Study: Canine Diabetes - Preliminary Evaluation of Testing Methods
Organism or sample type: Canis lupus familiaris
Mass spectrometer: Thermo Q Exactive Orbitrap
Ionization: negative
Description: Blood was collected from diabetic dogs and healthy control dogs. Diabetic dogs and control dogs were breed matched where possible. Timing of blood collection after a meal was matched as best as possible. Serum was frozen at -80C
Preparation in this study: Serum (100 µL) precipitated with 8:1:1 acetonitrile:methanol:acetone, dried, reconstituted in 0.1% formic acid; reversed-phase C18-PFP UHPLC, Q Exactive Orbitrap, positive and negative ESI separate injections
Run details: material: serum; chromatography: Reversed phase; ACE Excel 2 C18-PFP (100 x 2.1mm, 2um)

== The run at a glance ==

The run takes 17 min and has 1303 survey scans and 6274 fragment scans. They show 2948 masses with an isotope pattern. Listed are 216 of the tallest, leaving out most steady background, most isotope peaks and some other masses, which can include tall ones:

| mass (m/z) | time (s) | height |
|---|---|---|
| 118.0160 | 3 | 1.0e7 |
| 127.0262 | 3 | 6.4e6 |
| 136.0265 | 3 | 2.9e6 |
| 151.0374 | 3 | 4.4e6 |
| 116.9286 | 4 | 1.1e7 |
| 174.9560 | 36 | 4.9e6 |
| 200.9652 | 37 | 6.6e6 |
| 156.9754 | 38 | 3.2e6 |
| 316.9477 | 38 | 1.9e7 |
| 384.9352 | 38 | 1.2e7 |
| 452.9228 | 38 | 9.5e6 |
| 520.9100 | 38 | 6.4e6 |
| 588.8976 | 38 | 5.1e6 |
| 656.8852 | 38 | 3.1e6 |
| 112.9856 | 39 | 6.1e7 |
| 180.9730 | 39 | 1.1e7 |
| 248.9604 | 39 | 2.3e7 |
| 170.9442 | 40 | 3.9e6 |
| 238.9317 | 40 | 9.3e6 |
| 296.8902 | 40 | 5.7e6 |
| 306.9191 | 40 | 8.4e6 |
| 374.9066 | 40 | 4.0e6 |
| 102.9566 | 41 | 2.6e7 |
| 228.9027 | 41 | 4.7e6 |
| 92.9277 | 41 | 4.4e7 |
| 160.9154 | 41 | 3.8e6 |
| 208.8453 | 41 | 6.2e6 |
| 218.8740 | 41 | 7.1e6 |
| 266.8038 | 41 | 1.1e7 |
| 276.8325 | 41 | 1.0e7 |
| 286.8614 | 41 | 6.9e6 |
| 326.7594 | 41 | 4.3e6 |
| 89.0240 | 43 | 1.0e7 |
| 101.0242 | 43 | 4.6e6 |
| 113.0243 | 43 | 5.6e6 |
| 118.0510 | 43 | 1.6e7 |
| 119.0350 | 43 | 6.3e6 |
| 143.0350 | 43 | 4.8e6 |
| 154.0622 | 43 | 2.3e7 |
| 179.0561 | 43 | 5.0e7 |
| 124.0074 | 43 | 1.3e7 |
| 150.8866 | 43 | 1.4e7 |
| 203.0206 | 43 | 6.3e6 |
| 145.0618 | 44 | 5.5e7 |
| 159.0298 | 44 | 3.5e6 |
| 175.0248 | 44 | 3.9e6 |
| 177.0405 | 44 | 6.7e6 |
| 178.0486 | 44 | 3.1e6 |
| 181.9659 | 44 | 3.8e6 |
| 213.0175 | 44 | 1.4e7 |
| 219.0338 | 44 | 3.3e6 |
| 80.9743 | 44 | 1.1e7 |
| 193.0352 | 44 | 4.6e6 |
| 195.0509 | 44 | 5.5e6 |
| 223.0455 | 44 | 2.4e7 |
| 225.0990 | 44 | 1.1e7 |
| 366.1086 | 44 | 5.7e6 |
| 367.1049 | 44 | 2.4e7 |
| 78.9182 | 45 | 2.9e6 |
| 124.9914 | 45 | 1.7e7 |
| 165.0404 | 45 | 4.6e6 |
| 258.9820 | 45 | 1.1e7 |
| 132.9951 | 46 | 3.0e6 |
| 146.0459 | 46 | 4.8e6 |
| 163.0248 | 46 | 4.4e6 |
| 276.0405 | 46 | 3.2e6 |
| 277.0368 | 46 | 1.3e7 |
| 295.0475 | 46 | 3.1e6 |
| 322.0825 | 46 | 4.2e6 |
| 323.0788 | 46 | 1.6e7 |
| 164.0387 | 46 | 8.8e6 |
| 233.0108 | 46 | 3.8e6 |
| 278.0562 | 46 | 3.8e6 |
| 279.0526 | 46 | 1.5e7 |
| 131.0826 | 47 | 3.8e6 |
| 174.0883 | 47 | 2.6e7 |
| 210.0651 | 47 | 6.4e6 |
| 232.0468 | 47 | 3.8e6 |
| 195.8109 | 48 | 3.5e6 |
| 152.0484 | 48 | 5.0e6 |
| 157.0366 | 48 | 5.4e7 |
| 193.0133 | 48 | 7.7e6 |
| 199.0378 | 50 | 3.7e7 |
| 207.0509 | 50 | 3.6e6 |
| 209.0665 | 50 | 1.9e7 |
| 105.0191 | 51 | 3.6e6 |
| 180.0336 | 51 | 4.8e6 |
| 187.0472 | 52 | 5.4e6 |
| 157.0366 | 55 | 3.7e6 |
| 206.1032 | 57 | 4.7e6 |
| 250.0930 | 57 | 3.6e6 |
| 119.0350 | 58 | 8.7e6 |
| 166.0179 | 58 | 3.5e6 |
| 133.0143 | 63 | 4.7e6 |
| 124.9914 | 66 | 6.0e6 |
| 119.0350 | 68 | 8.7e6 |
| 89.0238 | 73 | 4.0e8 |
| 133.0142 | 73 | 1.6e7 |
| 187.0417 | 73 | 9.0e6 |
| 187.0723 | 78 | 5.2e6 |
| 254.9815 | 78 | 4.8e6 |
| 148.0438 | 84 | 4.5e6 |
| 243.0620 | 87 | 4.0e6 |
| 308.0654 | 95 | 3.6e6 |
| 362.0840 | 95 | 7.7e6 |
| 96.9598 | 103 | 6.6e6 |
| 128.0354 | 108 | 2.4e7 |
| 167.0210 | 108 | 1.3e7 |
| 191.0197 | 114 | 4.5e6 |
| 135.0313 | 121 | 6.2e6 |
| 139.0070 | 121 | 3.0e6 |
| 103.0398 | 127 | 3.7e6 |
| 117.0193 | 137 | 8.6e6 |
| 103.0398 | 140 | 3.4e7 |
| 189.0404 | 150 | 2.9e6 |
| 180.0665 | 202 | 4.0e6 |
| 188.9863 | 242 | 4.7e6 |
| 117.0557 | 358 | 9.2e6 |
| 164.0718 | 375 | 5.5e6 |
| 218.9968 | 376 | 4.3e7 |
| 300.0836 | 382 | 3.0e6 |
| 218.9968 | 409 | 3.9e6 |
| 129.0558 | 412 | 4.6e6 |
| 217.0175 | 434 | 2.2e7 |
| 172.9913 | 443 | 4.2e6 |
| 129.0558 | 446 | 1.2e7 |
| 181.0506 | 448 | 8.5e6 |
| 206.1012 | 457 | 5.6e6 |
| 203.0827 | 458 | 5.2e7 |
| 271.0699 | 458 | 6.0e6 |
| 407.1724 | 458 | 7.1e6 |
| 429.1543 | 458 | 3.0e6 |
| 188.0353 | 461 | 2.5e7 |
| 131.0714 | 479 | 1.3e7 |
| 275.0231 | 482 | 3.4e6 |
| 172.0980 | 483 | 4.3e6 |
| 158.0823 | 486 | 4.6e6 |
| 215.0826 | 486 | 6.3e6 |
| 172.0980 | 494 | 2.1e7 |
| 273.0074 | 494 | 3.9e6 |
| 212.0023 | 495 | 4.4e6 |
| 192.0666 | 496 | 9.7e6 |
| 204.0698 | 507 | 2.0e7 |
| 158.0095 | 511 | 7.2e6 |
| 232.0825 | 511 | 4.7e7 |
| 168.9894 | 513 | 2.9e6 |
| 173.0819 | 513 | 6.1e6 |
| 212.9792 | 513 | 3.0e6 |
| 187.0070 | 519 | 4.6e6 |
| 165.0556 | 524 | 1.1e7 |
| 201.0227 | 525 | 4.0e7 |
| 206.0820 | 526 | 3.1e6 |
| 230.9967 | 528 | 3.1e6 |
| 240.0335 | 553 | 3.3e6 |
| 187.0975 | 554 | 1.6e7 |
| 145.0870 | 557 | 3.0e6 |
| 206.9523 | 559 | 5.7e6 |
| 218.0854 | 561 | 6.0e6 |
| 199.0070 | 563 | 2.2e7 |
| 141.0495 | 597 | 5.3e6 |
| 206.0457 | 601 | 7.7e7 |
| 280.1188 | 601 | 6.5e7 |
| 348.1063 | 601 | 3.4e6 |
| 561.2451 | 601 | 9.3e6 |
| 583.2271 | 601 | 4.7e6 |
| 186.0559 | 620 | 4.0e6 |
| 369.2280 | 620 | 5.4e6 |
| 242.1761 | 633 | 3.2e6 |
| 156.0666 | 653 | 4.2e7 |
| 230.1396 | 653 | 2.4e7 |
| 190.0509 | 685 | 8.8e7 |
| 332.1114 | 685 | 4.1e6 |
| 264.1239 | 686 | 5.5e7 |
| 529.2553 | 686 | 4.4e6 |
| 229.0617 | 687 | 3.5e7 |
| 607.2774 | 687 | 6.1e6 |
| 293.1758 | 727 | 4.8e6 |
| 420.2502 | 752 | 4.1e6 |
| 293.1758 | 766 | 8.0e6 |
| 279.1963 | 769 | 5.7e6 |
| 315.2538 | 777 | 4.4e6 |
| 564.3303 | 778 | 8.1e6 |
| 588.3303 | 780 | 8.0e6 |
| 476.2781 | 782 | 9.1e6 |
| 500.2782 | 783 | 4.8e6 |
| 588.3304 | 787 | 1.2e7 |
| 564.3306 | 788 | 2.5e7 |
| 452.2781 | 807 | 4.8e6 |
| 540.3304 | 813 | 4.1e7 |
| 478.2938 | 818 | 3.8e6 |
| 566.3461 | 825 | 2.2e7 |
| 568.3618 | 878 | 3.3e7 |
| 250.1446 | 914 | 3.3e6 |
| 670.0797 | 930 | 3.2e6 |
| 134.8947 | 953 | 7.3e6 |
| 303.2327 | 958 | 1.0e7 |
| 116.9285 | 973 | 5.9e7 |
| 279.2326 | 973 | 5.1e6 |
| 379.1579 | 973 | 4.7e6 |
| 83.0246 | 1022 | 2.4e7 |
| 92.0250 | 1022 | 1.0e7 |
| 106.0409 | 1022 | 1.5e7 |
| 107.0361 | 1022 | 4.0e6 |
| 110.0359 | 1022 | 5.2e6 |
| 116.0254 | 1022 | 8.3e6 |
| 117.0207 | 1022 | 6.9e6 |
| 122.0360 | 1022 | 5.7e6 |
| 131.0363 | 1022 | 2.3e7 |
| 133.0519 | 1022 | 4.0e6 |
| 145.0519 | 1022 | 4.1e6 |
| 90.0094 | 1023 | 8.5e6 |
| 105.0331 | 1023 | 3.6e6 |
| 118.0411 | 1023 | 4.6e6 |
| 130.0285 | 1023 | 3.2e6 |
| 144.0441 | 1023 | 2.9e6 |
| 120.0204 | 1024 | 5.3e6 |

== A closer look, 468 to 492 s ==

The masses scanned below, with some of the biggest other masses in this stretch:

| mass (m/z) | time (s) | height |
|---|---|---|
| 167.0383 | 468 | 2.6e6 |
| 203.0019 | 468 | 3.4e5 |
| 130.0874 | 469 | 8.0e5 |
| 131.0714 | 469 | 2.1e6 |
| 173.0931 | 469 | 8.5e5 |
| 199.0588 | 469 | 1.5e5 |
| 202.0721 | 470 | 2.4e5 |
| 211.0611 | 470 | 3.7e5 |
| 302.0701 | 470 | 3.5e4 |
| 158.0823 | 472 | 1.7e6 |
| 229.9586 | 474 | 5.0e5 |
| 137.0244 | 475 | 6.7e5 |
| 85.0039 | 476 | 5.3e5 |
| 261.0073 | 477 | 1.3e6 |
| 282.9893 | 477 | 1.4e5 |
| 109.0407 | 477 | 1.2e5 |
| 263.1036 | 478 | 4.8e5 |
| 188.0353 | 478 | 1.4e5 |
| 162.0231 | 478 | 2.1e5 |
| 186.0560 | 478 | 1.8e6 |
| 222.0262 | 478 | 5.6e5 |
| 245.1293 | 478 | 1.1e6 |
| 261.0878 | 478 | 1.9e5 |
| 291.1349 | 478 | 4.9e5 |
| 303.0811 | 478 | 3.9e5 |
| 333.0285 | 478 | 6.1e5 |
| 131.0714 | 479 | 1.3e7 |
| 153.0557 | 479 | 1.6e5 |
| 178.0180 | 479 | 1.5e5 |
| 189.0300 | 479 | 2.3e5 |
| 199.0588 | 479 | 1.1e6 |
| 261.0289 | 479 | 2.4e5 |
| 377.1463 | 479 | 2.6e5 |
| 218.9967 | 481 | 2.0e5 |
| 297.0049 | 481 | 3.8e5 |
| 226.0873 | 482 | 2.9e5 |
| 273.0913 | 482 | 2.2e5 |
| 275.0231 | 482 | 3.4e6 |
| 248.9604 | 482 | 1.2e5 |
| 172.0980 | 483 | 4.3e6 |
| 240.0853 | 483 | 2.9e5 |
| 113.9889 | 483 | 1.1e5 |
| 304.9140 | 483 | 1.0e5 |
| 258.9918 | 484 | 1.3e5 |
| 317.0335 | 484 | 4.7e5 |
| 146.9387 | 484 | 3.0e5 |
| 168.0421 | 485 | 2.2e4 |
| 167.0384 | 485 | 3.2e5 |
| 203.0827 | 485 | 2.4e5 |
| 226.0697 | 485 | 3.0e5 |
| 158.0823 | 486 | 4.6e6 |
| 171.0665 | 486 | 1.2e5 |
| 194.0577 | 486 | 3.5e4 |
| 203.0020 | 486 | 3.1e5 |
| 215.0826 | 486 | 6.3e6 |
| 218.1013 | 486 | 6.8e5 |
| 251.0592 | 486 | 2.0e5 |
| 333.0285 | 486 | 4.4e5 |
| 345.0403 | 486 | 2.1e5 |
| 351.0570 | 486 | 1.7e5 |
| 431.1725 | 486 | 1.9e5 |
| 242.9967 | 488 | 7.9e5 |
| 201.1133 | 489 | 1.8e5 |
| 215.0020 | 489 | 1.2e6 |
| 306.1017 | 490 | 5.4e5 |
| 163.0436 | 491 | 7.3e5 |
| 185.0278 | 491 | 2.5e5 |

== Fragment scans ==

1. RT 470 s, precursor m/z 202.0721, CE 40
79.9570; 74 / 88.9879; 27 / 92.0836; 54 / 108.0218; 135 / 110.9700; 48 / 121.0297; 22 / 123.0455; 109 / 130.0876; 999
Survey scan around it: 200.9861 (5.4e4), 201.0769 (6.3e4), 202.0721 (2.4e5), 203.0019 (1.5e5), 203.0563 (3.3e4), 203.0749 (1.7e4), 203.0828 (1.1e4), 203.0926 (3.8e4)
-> Ion C8H12NO5-, likely [M-H]- of C8H13NO5; structure open. Class: Carboxylic acids and derivatives.
Annotated peaks:
- 108.0218: C6H4O2-•
- 123.0455: C7H7O2-
- 130.0876: C6H12NO2-

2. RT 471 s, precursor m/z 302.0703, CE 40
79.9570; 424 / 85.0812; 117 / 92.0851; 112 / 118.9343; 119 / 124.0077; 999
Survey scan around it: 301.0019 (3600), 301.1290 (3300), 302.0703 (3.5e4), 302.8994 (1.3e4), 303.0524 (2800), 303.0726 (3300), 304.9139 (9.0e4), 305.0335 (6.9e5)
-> Tentative composition C12H16NO6S-.
Annotated peaks:
- 124.0077: C2H6NO3S-
Structure candidates for C12H17NO6S [M-H]-, most likely first:
- COc1cc(CCC(=O)NCCS(=O)(=O)O)ccc1O (in silico): 0.12
- none of these: 0.88

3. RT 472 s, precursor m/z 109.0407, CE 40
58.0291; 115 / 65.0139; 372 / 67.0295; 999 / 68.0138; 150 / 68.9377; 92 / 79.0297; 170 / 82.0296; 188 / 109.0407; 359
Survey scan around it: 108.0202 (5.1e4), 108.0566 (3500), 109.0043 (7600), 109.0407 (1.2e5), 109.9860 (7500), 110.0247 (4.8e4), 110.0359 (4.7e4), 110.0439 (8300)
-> Ion C5H5N2O-, likely [M-H]- of C5H6N2O; structure open.
Annotated peaks:
- 65.0139: C3HN2-
- 67.0295: C3H3N2-
- 68.0138: C3H2NO-
- 79.0297: C4H3N2-
- 82.0296: C4H4NO-
- 109.0407: precursor
Structure candidates for C5H6N2O [M-H]-, most likely first:
- N-[(Z)-2-cyanoethenyl]acetamide, CC(=O)NC=CC#N: 0.48
- N-(1-cyanoethenyl)acetamide, C=C(C#N)NC(C)=O: 0.08
- 1-acetylaziridine-2-carbonitrile, CC(=O)N1CC1C#N: 0.04
- 2-(2,5-dihydro-1,2-oxazol-3-yl)acetonitrile, N#CCC1=CCON1: 0.03
- none of these: 0.37

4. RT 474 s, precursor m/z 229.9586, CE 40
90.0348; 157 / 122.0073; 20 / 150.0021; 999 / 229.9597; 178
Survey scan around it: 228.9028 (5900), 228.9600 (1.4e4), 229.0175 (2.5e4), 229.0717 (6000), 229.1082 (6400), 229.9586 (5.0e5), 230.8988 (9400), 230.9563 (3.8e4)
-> Ion C7H4NO4S2-, likely [M-H]- of C7H5NO4S2; structure open.
Annotated peaks:
- 90.0348: C6H4N-
- 150.0021: C7H4NOS-
- 229.9597: precursor

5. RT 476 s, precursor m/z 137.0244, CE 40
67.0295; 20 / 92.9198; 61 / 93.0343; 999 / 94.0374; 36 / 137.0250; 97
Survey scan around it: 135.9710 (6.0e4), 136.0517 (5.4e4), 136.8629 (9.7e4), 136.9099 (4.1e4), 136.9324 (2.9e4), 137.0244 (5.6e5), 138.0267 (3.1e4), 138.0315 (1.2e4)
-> Ion C7H5O3-, likely [M-H]- of C7H6O3; structure open.
Annotated peaks:
- 93.0343: C6H5O-
- 137.0250: precursor
Structure candidates for C7H6O3 [M-H]-, most likely first:
- Salicylic acid, O=C(O)c1ccccc1O: 0.19
- 4-Hydroxybenzoic acid, O=C(O)c1ccc(O)cc1: 0.19
- 3-hydroxybenzoic acid, O=C(O)c1cccc(O)c1: 0.05
- none of these: 0.57

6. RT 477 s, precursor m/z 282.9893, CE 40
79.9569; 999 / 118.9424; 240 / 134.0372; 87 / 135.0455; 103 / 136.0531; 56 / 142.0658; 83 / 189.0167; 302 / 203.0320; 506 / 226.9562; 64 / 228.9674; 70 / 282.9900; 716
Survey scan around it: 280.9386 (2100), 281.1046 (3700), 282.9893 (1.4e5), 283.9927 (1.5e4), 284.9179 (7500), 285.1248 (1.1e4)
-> Ion C9H8NaO7S-, likely [M-H+HCOONa]- of C8H8O5S; structure open. This ion alone may not settle the call.
Annotated peaks:
- 135.0455: C8H7O2-
- 189.0167: C8H6NaO4-
- 203.0320: C9H8NaO4-
- 282.9900: precursor

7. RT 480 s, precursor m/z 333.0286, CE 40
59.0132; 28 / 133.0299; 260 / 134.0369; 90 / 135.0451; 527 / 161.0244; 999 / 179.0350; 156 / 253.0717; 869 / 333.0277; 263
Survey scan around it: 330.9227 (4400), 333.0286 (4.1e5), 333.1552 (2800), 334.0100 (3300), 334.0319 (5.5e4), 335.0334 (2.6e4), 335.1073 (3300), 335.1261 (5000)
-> Ion C12H13O9S-, likely [M-H]- of C12H14O9S; structure open.
Annotated peaks:
- 133.0299: C8H5O2-
- 135.0451: C8H7O2-
- 161.0244: C9H5O3-
- 179.0350: C9H7O4-
- 253.0717: C12H13O6-
- 333.0277: precursor

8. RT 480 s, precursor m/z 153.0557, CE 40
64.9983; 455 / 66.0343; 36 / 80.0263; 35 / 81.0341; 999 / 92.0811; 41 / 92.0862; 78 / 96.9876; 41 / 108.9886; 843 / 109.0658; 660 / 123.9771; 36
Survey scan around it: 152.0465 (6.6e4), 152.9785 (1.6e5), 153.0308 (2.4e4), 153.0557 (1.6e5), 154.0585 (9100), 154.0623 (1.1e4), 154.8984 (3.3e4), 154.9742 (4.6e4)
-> Tentative composition C8H9O3-. The spectrum may be mixed.
Annotated peaks:
- 81.0341: C5H5O-
- 109.0658: C7H9O-

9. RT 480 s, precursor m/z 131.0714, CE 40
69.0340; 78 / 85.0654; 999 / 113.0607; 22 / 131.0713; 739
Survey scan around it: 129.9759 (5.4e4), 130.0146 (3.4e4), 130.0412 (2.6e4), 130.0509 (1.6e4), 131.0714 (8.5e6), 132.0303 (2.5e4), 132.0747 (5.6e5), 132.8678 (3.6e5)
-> The ion is C6H11O3-. Class: Fatty Acyls.
Annotated peaks:
- 69.0340: C4H5O-
- 85.0654: C5H9O-
- 131.0713: precursor

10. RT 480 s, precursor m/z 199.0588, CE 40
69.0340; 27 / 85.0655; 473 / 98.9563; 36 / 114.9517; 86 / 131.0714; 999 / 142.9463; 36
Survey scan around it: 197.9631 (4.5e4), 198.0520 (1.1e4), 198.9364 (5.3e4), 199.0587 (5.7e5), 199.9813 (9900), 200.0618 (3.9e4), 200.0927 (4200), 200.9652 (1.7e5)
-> The ion is C7H12NaO5-. Class: Fatty Acyls. This ion alone may not settle the call.
Annotated peaks:
- 85.0655: C5H9O-
- 131.0714: C6H11O3-

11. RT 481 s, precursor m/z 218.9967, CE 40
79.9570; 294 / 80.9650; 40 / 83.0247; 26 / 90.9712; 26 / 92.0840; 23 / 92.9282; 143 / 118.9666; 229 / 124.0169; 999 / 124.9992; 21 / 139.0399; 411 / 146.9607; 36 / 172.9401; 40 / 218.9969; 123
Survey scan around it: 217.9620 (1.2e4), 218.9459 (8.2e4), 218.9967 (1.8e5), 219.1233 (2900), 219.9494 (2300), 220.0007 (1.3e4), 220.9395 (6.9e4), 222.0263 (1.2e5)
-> Ion C7H7O6S-, likely [M-H]- of C7H8O6S; structure open.
Annotated peaks:
- 80.9650: HO3S-
- 124.0169: C6H4O3-•
- 139.0399: C7H7O3-
- 218.9969: precursor
Structure candidates for C7H8O6S [M-H]-, most likely first:
- (4-hydroxy-2-methoxyphenyl) hydrogen sulfate, COc1cc(O)ccc1OS(=O)(=O)O: 0.14
- COc1cc(OS(=O)(=O)O)ccc1O (in silico): 0.07
- 2-methylpyrogallol sulfate, COc1c(O)cccc1OS(=O)(=O)O: 0.06
- none of these: 0.73

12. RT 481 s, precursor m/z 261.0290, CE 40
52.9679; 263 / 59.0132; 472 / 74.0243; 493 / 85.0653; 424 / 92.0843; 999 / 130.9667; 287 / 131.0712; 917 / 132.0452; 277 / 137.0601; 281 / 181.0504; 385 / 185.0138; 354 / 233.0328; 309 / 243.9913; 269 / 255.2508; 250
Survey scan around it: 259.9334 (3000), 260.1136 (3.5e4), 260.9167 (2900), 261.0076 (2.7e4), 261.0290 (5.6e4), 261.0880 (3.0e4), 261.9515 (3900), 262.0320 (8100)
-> Unassigned. The spectrum may be mixed.

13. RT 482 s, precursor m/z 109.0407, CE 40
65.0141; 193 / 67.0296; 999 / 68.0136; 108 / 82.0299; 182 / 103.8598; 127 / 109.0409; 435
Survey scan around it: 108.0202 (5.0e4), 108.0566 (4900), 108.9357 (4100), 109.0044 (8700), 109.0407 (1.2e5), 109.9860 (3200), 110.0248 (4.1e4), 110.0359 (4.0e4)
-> Ion C5H5N2O-, likely [M-H]- of C5H6N2O; structure open.
Annotated peaks:
- 65.0141: C3HN2-
- 67.0296: C3H3N2-
- 68.0136: C3H2NO-
- 82.0299: C4H4NO-
- 109.0409: precursor
Structure candidates for C5H6N2O [M-H]-, most likely first:
- N-[(Z)-2-cyanoethenyl]acetamide, CC(=O)NC=CC#N: 0.43
- N-(1-cyanoethenyl)acetamide, C=C(C#N)NC(C)=O: 0.08
- none of these: 0.49

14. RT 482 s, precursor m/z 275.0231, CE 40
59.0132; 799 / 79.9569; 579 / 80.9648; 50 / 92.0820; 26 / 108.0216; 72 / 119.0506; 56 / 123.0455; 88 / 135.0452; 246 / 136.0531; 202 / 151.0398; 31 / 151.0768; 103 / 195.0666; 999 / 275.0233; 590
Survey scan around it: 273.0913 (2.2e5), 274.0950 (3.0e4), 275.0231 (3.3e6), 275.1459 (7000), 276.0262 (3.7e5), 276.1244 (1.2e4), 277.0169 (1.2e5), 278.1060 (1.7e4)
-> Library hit: Dihydro-ferulic acid sulfate; C10H12O7S; [M-H]-; COc1cc(CCC(=O)O)ccc1OS(=O)(=O)O. (Phenylpropanoids and polyketides / Phenylpropanoic acids).
Annotated peaks:
- 59.0132: C2H3O2- acetate or sugar cross-ring ion
- 80.9648: HO3S-
- 119.0506: C8H7O-
- 123.0455: C7H7O2-
- 135.0452: C8H7O2-
- 136.0531: C8H8O2-•
- 151.0398: C8H7O3-
- 151.0768: C9H11O2-
- 195.0666: C10H11O4- (*Oc1ccc(CCC(=O)O)cc1OC)
- 275.0233: precursor

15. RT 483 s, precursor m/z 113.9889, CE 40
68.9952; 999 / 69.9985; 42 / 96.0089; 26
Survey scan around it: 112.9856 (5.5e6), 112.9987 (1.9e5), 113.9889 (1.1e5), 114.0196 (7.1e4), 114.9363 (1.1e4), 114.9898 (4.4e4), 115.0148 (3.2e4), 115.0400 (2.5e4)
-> Likely Trifluoroacetic acid, O=C(O)C(F)(F)F (C2HF3O2, [M-H]-). Class: Carboxylic acids and derivatives. The selected precursor is its M+1 isotope peak.

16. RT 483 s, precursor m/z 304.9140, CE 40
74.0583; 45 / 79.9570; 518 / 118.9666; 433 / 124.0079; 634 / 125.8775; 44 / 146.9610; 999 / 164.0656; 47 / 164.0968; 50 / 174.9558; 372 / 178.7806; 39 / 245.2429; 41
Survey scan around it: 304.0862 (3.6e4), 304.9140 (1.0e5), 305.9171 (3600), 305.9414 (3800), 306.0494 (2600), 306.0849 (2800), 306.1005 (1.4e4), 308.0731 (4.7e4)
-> Reads as inorganic or metal-containing ion.

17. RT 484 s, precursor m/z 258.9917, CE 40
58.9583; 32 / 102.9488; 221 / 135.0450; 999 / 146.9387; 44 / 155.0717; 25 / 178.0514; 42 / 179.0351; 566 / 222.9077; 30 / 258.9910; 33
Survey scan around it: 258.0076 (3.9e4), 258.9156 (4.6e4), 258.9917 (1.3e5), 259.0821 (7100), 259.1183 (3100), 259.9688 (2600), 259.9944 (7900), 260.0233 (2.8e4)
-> Ion C9H7O7S-, likely [M-H]- of C9H8O7S; structure open. Class: Cinnamic acids and derivatives.
Annotated peaks:
- 135.0450: C8H7O2-
- 179.0351: C9H7O4-
- 258.9910: precursor

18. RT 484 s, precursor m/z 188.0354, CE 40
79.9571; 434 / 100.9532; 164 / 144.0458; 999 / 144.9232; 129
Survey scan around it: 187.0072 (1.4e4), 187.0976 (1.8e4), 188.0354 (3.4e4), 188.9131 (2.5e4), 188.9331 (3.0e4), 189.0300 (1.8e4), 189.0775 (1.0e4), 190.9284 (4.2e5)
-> Ion C10H6NO3-, likely [M-H]- of C10H7NO3; structure open.
Annotated peaks:
- 144.0458: C9H6NO-
Structure candidates for C10H7NO3 [M-H]-, most likely first:
- Kynurenic acid, O=C(O)c1cc(=O)c2ccccc2[nH]1: 0.17
- alpha-cyano-4-hydroxycinnamic acid, N#CC(=Cc1ccc(O)cc1)C(=O)O: 0.06
- 2-cyano-3-(3-hydroxyphenyl)-2-propenoic acid, N#CC(=Cc1cccc(O)c1)C(=O)O: 0.03
- none of these: 0.74

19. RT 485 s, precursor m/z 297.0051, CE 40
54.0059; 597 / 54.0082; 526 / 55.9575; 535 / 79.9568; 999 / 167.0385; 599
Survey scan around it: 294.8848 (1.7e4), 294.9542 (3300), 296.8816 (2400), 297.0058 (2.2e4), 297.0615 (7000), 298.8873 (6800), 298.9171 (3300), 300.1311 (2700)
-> Elutes with scan 14, and together they fit one molecule, C10H12O7S, as [M-H]- there and [M+Na-2H]- here. The ion is then C10H10NaO7S-.

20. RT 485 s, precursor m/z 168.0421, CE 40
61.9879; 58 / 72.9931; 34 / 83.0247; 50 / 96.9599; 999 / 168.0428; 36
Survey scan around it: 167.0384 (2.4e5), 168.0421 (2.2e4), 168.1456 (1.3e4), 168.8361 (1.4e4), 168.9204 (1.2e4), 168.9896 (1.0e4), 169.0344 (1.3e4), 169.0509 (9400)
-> Tentative composition C5H11O4S-. The selected precursor is its M+1 isotope peak. The spectrum may be mixed.

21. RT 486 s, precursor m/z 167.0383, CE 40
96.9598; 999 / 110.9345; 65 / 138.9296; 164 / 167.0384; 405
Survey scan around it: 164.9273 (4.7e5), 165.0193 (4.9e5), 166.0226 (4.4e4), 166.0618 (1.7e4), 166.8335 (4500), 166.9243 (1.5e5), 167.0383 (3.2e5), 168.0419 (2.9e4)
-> Ion C5H11O4S-, likely [M-H]- of C5H12O4S; structure open. Class: Organic sulfuric acids and derivatives.
Annotated peaks:
- 96.9598: HO4S-
- 167.0384: precursor
Structure candidates for C5H12O4S [M-H]-, most likely first:
- 1-pentanol sulfate, CCCCCOS(=O)(=O)O: 0.13
- none of these: 0.87

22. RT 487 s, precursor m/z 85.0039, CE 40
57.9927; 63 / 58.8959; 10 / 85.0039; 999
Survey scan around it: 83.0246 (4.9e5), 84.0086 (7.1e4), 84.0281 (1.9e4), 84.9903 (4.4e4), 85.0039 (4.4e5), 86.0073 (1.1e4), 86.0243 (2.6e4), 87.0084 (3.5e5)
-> Ion C2HN2O2-, likely [M-H]- of C2H2N2O2; structure open.
Annotated peaks:
- 57.9927: CNO2-
- 85.0039: precursor

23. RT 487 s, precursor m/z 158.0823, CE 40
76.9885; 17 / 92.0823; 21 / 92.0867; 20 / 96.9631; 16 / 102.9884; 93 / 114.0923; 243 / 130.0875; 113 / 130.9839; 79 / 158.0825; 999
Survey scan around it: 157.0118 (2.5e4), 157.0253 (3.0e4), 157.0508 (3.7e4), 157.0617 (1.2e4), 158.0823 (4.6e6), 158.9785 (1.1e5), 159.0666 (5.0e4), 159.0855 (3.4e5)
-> Ion C7H12NO3-, likely [M-H]- of C7H13NO3; structure open.
Annotated peaks:
- 114.0923: C6H12NO-
- 130.0875: C6H12NO2-
- 158.0825: precursor
Structure candidates for C7H13NO3 [M-H]-, most likely first:
- 3-amino-5-methyl-2-oxohexanoic acid, CC(C)CC(N)C(=O)C(=O)O: 0.18
- 2-formamido-4-methylpentanoic acid, CC(C)CC(NC=O)C(=O)O: 0.16
- 2-formamido-3-methylpentanoic acid, CCC(C)C(NC=O)C(=O)O: 0.06
- 3-amino-4-methyl-2-oxohexanoic acid, CCC(C)C(N)C(=O)C(=O)O: 0.06
- 2-(2-methylbutylamino)-2-oxoacetic acid, CCC(C)CNC(=O)C(=O)O: 0.06
- none of these: 0.48

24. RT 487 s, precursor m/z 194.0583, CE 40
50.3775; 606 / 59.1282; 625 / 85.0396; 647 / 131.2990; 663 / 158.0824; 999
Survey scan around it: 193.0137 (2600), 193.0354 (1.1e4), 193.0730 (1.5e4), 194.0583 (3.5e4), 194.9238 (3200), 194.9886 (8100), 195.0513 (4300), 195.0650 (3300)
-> Tentative composition C7H13ClNO3-. This ion alone may not settle the call. Some main peaks are unassigned, so the spectrum may be mixed.

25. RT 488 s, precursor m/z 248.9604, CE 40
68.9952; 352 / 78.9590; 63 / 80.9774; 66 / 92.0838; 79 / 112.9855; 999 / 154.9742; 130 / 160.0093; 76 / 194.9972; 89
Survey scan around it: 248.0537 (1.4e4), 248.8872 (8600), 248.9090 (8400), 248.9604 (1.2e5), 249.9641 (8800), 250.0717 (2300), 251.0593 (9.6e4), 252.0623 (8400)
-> Reads as inorganic or metal-containing ion.

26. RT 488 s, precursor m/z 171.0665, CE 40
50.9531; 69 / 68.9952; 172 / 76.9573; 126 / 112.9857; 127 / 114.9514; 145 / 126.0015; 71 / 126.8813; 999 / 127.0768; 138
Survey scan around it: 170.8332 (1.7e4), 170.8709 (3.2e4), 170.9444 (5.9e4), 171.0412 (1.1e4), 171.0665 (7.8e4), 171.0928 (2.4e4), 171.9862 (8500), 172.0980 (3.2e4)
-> No confident match or formula. The spectrum may be mixed.

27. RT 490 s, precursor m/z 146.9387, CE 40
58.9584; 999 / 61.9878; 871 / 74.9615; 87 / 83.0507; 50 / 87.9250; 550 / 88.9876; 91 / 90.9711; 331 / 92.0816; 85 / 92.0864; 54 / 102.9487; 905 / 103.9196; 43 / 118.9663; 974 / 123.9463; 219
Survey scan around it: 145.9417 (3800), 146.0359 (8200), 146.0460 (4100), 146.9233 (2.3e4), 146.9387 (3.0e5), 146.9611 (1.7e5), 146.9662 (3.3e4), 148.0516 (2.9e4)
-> Reads as inorganic or metal-containing ion.

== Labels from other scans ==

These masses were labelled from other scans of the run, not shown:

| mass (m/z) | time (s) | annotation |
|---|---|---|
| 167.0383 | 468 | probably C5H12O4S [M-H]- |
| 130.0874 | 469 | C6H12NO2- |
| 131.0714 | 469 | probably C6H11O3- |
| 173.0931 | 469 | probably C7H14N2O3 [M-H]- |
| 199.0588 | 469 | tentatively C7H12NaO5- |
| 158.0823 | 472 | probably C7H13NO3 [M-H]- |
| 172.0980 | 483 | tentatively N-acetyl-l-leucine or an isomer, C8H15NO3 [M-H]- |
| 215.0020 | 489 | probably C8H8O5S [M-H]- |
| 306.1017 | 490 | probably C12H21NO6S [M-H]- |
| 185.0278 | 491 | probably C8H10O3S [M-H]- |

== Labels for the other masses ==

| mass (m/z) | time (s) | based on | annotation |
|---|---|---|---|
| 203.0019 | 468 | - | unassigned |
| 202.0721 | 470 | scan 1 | probably C8H13NO5 [M-H]- |
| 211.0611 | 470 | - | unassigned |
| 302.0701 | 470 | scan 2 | tentatively C12H16NO6S- |
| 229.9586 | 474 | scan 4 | probably C7H5NO4S2 [M-H]- |
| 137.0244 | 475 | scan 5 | probably C7H6O3 [M-H]- |
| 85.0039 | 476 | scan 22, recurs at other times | probably C2H2N2O2 [M-H]- (perhaps background, or a peak's tail) |
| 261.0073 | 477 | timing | probably [M+HCOO]- of the molecule that gives 282.9893 (C8H8O5S) |
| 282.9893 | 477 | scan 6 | probably C8H8O5S [M-H+HCOONa]- |
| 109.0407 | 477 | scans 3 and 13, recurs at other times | probably C5H6N2O [M-H]- (perhaps background, or a peak's tail) |
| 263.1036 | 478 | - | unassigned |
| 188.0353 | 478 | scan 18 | probably C10H7NO3 [M-H]- |
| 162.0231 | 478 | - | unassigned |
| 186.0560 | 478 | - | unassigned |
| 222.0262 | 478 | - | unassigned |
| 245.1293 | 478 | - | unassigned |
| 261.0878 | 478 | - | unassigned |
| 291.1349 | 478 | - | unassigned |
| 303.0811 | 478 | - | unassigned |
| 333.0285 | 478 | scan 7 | probably C12H14O9S [M-H]- |
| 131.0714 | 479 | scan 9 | C6H11O3- |
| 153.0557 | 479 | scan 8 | tentatively C8H9O3- (the spectrum may be mixed) |
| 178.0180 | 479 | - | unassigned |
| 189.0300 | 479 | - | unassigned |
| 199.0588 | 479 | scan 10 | probably C7H12NaO5- |
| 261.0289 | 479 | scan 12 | unassigned |
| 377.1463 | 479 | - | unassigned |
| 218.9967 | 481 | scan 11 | probably C7H8O6S [M-H]- |
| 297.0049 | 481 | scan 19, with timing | probably [M+Na-2H]- of the molecule that gives 275.0231 (putatively Dihydro-ferulic acid sulfate) |
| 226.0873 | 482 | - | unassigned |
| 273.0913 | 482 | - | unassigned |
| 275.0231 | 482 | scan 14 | putatively Dihydro-ferulic acid sulfate, C10H12O7S [M-H]- |
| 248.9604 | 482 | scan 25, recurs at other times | probably an inorganic or metal-containing ion (perhaps background, or a peak's tail) |
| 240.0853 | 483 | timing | probably [M-H+HCOONa]- of the molecule that gives 172.0980 (tentatively N-acetyl-l-leucine or an isomer) |
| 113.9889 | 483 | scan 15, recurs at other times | perhaps an isotope peak of C2F3O2- (perhaps background, or a peak's tail) |
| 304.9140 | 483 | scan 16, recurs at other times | probably an inorganic or metal-containing ion (perhaps background, or a peak's tail) |
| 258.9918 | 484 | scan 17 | probably C9H8O7S [M-H]- |
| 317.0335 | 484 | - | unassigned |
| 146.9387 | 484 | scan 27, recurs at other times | probably an inorganic or metal-containing ion (perhaps background, or a peak's tail) |
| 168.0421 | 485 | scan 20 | perhaps an isotope peak of C5H11O4S- |
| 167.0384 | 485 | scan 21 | probably C5H12O4S [M-H]- |
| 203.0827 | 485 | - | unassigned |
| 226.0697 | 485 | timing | probably [M-H+HCOONa]- of the molecule that gives 158.0823 (C7H13NO3) |
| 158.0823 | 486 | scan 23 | probably C7H13NO3 [M-H]- |
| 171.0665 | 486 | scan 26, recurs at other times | unassigned (perhaps background, or a peak's tail) |
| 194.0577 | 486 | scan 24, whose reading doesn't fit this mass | unassigned |
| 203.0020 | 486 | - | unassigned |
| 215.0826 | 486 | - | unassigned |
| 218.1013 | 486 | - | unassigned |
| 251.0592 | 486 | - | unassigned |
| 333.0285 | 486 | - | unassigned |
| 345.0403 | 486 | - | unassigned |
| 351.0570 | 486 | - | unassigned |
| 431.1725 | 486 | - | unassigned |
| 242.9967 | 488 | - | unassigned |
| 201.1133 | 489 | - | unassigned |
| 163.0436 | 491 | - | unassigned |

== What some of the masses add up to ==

- At 477 s, 2 masses probably come from one molecule, C8H8O5S: 282.9893 [M-H+HCOONa]- and 261.0073 [M+HCOO]-.
- At 482 s, 2 masses probably come from one molecule, putatively Dihydro-ferulic acid sulfate (C10H12O7S): 275.0231 [M-H]- and 297.0049 [M+Na-2H]-.
- At 483 s, 2 masses probably come from one molecule, tentatively N-acetyl-l-leucine or an isomer (C8H15NO3): 172.0980 [M-H]- and 240.0853 [M-H+HCOONa]-.
- At 486 s, 2 masses probably come from one molecule, C7H13NO3: 158.0823 [M-H]- and 226.0697 [M-H+HCOONa]-.